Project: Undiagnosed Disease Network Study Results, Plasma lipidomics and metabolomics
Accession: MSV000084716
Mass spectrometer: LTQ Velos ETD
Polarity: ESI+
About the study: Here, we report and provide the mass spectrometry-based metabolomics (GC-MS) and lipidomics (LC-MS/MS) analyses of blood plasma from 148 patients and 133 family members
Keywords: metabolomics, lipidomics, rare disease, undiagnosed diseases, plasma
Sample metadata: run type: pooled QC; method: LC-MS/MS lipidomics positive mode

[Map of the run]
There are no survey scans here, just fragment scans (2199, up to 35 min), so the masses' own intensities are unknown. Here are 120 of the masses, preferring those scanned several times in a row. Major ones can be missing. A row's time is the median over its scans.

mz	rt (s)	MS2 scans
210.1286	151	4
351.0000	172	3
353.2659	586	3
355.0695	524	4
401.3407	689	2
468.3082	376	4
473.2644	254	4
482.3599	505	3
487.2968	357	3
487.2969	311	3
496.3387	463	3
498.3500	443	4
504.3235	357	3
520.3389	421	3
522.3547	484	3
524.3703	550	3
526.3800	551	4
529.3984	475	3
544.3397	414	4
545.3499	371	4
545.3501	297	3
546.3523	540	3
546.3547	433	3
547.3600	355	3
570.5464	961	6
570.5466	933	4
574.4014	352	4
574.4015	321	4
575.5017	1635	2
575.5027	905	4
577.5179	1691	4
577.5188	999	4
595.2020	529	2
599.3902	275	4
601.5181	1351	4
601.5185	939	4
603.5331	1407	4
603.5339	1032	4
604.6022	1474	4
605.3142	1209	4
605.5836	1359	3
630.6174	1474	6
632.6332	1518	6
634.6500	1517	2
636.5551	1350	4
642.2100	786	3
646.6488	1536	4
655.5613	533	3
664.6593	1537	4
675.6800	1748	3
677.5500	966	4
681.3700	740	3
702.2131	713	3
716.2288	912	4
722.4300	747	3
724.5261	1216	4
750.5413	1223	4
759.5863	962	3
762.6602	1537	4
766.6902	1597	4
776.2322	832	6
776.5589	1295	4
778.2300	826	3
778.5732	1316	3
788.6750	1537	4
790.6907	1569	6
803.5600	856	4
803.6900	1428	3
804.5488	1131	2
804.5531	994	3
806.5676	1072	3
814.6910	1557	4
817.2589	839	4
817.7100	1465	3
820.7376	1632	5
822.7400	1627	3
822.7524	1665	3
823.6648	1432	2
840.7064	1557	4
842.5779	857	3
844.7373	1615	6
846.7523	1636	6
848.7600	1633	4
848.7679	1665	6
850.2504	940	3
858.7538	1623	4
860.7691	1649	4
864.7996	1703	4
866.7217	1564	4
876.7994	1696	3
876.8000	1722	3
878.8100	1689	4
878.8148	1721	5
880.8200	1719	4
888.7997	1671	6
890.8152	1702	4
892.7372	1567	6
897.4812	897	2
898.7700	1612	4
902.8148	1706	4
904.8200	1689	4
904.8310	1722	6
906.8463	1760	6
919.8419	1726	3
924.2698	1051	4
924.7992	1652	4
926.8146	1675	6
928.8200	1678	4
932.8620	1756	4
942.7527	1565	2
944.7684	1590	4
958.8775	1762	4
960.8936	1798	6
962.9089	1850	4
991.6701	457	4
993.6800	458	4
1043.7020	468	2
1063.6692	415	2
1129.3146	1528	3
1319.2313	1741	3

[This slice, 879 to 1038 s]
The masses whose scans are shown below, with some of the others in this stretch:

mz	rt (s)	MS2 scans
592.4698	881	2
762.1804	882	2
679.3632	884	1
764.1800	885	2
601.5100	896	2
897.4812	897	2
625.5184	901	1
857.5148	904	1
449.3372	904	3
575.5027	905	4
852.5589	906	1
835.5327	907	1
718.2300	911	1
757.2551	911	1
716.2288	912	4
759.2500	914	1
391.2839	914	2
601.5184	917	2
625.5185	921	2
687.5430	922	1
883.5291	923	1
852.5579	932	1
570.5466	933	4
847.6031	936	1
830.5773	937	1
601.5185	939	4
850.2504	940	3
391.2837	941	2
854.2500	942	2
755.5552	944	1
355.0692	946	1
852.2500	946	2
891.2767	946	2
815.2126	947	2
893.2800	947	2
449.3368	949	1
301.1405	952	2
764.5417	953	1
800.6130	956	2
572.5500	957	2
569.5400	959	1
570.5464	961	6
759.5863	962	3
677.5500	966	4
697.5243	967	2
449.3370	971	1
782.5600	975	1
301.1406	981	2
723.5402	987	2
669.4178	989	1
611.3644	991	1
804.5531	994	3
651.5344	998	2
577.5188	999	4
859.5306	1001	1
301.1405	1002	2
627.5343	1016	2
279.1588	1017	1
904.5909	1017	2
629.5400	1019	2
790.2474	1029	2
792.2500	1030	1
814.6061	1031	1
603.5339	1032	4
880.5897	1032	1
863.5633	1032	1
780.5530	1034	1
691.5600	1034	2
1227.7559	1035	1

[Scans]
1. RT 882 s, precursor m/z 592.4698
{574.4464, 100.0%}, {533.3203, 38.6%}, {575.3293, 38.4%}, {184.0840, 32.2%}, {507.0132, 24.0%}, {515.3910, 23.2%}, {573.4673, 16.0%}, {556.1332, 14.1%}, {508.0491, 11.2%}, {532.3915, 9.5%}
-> Ion formula C32H67NO6P+; adduct and structure open. A better scan would help confirm this. Some main peaks are unassigned, so the spectrum may be mixed.

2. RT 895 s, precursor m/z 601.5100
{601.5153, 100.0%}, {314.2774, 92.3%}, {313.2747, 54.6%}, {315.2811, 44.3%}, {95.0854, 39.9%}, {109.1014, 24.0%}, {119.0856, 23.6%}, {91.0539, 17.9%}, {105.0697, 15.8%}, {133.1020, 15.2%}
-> Ion formula probably C39H67O4+. What was isolated is the M+2 isotope of that ion. (p = 0.67)

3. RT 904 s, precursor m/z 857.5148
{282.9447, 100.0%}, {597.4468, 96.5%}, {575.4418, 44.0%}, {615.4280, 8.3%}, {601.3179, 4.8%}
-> Ion formula probably C43H79NaO13P+. A better scan would help confirm this. (p = 0.84)

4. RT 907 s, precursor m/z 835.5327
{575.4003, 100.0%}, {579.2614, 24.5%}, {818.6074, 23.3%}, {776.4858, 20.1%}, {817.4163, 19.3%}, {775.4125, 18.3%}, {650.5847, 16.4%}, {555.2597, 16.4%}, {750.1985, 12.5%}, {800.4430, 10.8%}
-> Ion formula probably C43H80O13P+. A better scan would help confirm this.

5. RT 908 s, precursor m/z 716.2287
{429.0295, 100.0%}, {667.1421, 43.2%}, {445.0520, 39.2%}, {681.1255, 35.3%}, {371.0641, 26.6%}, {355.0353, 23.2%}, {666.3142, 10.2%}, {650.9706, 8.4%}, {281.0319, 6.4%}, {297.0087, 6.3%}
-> Reads as siloxane background ion. A better scan would help confirm this. (p = 0.93)

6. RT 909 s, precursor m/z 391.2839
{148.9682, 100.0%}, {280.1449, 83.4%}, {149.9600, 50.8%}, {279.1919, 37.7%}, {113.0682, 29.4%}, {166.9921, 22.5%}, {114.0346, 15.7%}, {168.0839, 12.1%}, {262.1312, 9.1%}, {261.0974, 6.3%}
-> Ion formula C24H39O4+; adduct and structure open. A better scan would help confirm this. Some main peaks are unassigned, so the spectrum may be mixed.

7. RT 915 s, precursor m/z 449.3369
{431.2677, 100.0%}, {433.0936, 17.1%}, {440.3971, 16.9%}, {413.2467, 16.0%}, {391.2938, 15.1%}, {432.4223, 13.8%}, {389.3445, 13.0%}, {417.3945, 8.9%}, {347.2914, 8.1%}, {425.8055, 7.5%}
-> Ion formula probably C26H45N2O4+. A better scan would help confirm this. Some main peaks are unassigned, so the spectrum may be mixed.

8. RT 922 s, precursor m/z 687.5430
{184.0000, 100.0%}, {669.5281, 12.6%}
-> C38H76N2O6P+; most likely C38H75N2O6P as [M+H]+. No structure assigned. A better scan would help confirm this. (p = 0.87).
Fragment ions:
184.0000 C3H7NO6P+

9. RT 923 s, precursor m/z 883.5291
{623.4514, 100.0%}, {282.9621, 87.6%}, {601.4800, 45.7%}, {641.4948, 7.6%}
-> A weak lead: PI 38:6, C47H79O13P, [M+H]+. A better scan would help confirm this. (p = 0.51).
Fragment ions:
641.4948 C44H65O3+
623.4514 C36H63O8+
601.4800 C38H65O5+

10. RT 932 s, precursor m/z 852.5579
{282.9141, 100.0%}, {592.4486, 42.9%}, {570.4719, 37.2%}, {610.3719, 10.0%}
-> Ion formula probably C43H83NO13P+. Another ion of the same compound would help confirm this.

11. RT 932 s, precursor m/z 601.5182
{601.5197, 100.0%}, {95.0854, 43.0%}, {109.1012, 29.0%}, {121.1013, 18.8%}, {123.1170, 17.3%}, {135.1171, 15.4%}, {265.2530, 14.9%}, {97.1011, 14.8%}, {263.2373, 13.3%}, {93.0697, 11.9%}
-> C39H69O4+; most likely C39H70O5 as [M+H-H2O]+. No structure assigned. (p = 0.84).
Fragment ions:
601.5197 C39H69O4+ precursor
265.2530 C18H33O+
263.2373 C18H31O+
135.1171 C10H15+
123.1170 C9H15+
121.1013 C9H13+
109.1012 C8H13+
97.1011 C7H13+
95.0854 C7H11+
93.0697 C7H9+

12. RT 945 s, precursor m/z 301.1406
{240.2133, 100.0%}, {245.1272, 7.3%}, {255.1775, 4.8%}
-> Ion formula probably C16H22NaO4+. A better scan would help confirm this. Some main peaks are unassigned, so the spectrum may be mixed.

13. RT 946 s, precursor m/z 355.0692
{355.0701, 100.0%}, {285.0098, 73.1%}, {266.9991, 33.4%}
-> Reads as siloxane background ion. (p = 0.95)

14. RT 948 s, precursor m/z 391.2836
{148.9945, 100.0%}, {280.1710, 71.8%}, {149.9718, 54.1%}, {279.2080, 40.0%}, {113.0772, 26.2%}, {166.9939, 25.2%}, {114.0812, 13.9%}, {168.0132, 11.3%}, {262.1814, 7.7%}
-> Ion formula probably C24H39O4+. A better scan would help confirm this. Some main peaks are unassigned, so the spectrum may be mixed.

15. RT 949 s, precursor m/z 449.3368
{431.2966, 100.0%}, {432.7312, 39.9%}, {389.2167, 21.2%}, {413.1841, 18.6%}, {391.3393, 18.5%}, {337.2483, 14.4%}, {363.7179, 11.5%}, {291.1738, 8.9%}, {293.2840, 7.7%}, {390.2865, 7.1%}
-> Ion formula probably C26H45N2O4+. A better scan would help confirm this. Some main peaks are unassigned, so the spectrum may be mixed.

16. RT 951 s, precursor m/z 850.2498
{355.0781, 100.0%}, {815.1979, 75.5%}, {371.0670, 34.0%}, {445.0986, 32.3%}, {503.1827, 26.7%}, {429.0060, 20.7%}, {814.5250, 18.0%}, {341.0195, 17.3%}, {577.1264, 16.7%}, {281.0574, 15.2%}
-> Reads as siloxane background ion. A better scan would help confirm this. (p = 0.93)

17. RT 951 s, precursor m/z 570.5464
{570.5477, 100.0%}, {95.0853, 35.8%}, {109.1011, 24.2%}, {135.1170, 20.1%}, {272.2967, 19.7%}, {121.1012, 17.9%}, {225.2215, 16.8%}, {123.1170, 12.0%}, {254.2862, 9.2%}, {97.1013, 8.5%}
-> Formula candidates: C35H72NO4+ 0.37. Fragments with one fitting formula: 135.1170 C10H15+, 123.1170 C9H15+, 121.1012 C9H13+, 109.1011 C8H13+, 97.1013 C7H13+, 95.0853 C7H11+.

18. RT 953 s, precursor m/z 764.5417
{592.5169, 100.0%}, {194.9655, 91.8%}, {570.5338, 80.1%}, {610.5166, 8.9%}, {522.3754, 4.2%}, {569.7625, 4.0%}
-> Ion formula probably C40H79NO10P+. A better scan would help confirm this.

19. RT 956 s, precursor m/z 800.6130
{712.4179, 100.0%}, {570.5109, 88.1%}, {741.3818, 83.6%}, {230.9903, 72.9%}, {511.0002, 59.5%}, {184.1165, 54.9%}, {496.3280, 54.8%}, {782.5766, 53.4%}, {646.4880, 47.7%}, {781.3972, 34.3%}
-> Ion formula probably C45H87NO8P+. A better scan would help confirm this.

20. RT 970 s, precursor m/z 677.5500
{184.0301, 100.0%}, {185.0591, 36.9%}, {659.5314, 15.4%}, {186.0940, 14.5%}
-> Ion formula probably C37H76N2O6P+. What was isolated is the M+2 isotope of that ion.

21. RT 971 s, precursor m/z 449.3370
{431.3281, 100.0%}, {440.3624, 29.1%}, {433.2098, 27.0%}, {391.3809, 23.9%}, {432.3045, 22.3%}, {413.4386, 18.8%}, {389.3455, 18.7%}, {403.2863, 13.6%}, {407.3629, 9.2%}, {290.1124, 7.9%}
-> Ion formula probably C26H45N2O4+.

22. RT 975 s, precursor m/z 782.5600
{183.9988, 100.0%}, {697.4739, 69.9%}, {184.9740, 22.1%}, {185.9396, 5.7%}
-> Ion formula probably C44H79NO8P+. What was isolated is the M+2 isotope of that ion.

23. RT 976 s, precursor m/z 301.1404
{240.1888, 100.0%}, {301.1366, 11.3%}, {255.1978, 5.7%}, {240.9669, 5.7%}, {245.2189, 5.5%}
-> Ion formula probably C16H22NaO4+. Some main peaks are unassigned, so the spectrum may be mixed.

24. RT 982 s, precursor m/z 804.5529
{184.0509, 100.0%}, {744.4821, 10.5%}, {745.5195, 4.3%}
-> Ion formula probably C46H79NO8P+. A better scan would help confirm this.

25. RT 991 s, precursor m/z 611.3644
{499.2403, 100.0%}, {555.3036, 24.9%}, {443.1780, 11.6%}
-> Ion formula probably C40H52O3P+. (p = 0.66).
Fragment ions:
555.3036 C36H44O3P+ (loss of C4H8)
499.2403 C32H36O3P+
443.1780 C28H28O3P+
Structure candidates for C40H51O3P [M+H]+, most likely first:
0.10 CC(C)(C)c1ccc(OP(Oc2ccc(-c3ccccc3)cc2)Oc2ccc(C(C)(C)C)cc2C(C)(C)C)c(C(C)(C)C)c1 (in silico)
0.90 not listed

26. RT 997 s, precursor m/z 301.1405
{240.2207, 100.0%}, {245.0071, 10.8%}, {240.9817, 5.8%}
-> Ion formula probably C16H22NaO4+. A better scan would help confirm this. Some main peaks are unassigned, so the spectrum may be mixed.

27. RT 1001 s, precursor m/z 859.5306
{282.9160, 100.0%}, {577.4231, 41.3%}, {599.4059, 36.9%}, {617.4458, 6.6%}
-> Ion formula C43H81NaO13P+; adduct and structure open. A better scan would help confirm this. Some main peaks are unassigned, so the spectrum may be mixed.

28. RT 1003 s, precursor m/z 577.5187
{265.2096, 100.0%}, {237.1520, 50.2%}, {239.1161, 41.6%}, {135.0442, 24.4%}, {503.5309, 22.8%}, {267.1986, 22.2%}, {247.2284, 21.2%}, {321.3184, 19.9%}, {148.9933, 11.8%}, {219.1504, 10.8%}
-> Ion formula C37H69O4+; adduct and structure open. A better scan would help confirm this. Some main peaks are unassigned, so the spectrum may be mixed.

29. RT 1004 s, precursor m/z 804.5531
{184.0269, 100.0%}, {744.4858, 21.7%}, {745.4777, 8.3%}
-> Ion formula C46H79NO8P+; adduct and structure open. A better scan would help confirm this.

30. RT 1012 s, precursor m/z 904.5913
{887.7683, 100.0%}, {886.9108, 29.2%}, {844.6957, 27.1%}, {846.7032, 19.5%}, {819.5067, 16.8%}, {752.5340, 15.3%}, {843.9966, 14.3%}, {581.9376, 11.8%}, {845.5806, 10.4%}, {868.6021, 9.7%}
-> Ion formula probably C47H87NO13P+. Some main peaks are unassigned, so the spectrum may be mixed.

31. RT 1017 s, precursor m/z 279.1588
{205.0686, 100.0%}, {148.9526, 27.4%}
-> Ion formula C16H23O4+; adduct and structure open. A better scan would help confirm this. Some main peaks are unassigned, so the spectrum may be mixed.

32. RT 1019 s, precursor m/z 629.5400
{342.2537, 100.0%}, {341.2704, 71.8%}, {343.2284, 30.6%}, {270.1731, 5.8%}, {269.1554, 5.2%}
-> Ion formula probably C41H71O4+. What was isolated is the M+2 isotope of that ion. (p = 0.88)

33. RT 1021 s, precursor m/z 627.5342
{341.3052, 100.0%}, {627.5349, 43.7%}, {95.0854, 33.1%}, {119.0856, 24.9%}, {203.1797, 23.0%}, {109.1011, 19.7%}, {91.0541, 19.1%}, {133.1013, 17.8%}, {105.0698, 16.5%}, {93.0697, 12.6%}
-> Ion formula probably C41H71O4+.
Fragment ions:
627.5349 C41H71O4+ precursor
341.3052 C21H41O3+
203.1797 C15H23+
133.1013 C10H13+
119.0856 C9H11+
109.1011 C8H13+
105.0698 C8H9+
95.0854 C7H11+
93.0697 C7H9+
91.0541 C7H7+

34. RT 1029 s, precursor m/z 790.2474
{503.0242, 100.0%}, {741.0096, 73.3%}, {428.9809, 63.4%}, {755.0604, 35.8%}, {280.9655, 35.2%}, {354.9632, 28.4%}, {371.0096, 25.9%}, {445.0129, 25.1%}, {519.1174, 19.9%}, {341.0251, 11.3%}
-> Reads as siloxane background ion. A better scan would help confirm this. (p = 0.93)

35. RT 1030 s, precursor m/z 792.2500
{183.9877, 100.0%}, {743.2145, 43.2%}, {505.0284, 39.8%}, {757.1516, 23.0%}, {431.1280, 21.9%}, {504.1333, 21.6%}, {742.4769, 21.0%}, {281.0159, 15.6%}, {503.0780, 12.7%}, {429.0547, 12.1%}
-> Reads as siloxane background ion. A better scan would help confirm this. (p = 0.93)

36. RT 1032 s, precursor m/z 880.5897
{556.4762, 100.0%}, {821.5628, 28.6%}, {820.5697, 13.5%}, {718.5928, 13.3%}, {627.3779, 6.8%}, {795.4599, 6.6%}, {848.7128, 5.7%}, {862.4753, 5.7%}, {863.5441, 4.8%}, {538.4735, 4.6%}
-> Ion formula probably C45H87NO13P+. A better scan would help confirm this.

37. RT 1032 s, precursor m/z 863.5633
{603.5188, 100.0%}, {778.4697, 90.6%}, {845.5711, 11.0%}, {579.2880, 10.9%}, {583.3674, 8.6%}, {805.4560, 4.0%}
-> Ion formula probably C45H84O13P+. A better scan would help confirm this.

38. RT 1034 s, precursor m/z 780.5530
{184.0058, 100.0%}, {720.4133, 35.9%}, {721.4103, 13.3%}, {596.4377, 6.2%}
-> Ion formula C44H79NO8P+; adduct and structure open. A better scan would help confirm this.

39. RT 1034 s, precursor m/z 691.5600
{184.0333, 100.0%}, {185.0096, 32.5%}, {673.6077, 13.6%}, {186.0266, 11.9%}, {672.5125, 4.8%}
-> Reads as inorganic or metal-containing ion. A better scan would help confirm this. (p = 0.60)

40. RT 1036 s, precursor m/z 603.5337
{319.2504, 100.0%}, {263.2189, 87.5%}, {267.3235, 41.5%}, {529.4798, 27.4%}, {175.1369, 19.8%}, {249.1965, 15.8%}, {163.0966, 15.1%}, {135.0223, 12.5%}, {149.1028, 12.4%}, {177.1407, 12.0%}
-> Ion formula probably C39H71O4+. Some main peaks are unassigned, so the spectrum may be mixed.

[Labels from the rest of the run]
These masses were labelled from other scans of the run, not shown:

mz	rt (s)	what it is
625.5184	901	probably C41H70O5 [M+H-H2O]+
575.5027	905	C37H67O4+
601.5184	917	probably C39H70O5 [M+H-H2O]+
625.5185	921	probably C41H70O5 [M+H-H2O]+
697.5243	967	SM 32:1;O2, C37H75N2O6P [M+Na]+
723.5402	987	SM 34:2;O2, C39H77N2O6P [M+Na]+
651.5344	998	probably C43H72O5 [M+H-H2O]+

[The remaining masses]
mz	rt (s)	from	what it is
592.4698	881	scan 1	probably C32H67NO6P+ (the spectrum may be mixed)
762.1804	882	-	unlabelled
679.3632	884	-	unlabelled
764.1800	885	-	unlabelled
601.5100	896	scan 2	perhaps an isotope peak of C39H67O4+
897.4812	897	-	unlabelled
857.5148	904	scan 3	tentatively C43H79NaO13P+
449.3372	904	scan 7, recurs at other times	tentatively C26H45N2O4+ (the spectrum may be mixed) (perhaps background, or a peak's tail)
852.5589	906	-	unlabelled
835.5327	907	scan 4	tentatively C43H80O13P+
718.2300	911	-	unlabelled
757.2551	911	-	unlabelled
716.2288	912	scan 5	probably a siloxane background ion
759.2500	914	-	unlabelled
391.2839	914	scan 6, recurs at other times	probably C24H39O4+ (the spectrum may be mixed) (perhaps background, or a peak's tail)
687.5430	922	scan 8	probably C38H75N2O6P [M+H]+
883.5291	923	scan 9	tentatively PI 38:6, C47H79O13P [M+H]+
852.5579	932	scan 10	tentatively C43H83NO13P+
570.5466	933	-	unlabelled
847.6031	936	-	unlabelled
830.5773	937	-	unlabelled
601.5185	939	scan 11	probably C39H70O5 [M+H-H2O]+
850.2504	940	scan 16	probably a siloxane background ion
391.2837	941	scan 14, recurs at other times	tentatively C24H39O4+ (the spectrum may be mixed) (perhaps background, or a peak's tail)
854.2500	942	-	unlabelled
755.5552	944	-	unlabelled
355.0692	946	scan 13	probably a siloxane background ion
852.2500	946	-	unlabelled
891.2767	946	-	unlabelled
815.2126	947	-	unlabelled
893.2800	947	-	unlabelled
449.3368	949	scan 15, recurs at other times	tentatively C26H45N2O4+ (the spectrum may be mixed) (perhaps background, or a peak's tail)
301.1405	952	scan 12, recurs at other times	tentatively C16H22NaO4+ (the spectrum may be mixed) (perhaps background, or a peak's tail)
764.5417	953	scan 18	tentatively C40H79NO10P+
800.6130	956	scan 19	tentatively C45H87NO8P+
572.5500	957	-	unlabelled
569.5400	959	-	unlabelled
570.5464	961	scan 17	unlabelled
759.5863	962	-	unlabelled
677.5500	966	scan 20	perhaps an isotope peak of C37H76N2O6P+
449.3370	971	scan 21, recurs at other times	tentatively C26H45N2O4+ (perhaps background, or a peak's tail)
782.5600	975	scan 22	perhaps an isotope peak of C44H79NO8P+
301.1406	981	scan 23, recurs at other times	tentatively C16H22NaO4+ (the spectrum may be mixed) (perhaps background, or a peak's tail)
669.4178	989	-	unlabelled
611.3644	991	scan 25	tentatively C40H52O3P+
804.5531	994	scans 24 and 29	tentatively C46H79NO8P+
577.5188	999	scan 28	probably C37H69O4+ (the spectrum may be mixed)
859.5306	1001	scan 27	probably C43H81NaO13P+ (the spectrum may be mixed)
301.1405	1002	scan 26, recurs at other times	tentatively C16H22NaO4+ (the spectrum may be mixed) (perhaps background, or a peak's tail)
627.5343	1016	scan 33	tentatively C41H71O4+
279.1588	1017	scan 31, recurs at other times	probably C16H23O4+ (the spectrum may be mixed) (perhaps background, or a peak's tail)
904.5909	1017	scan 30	tentatively C47H87NO13P+ (the spectrum may be mixed)
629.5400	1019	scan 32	perhaps an isotope peak of C41H71O4+
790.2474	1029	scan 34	probably a siloxane background ion
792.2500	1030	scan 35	probably a siloxane background ion
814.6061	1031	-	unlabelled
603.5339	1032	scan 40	tentatively C39H71O4+ (the spectrum may be mixed)
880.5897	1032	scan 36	tentatively C45H87NO13P+
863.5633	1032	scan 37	tentatively C45H84O13P+
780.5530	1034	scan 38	probably C44H79NO8P+
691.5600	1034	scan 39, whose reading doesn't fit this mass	unlabelled
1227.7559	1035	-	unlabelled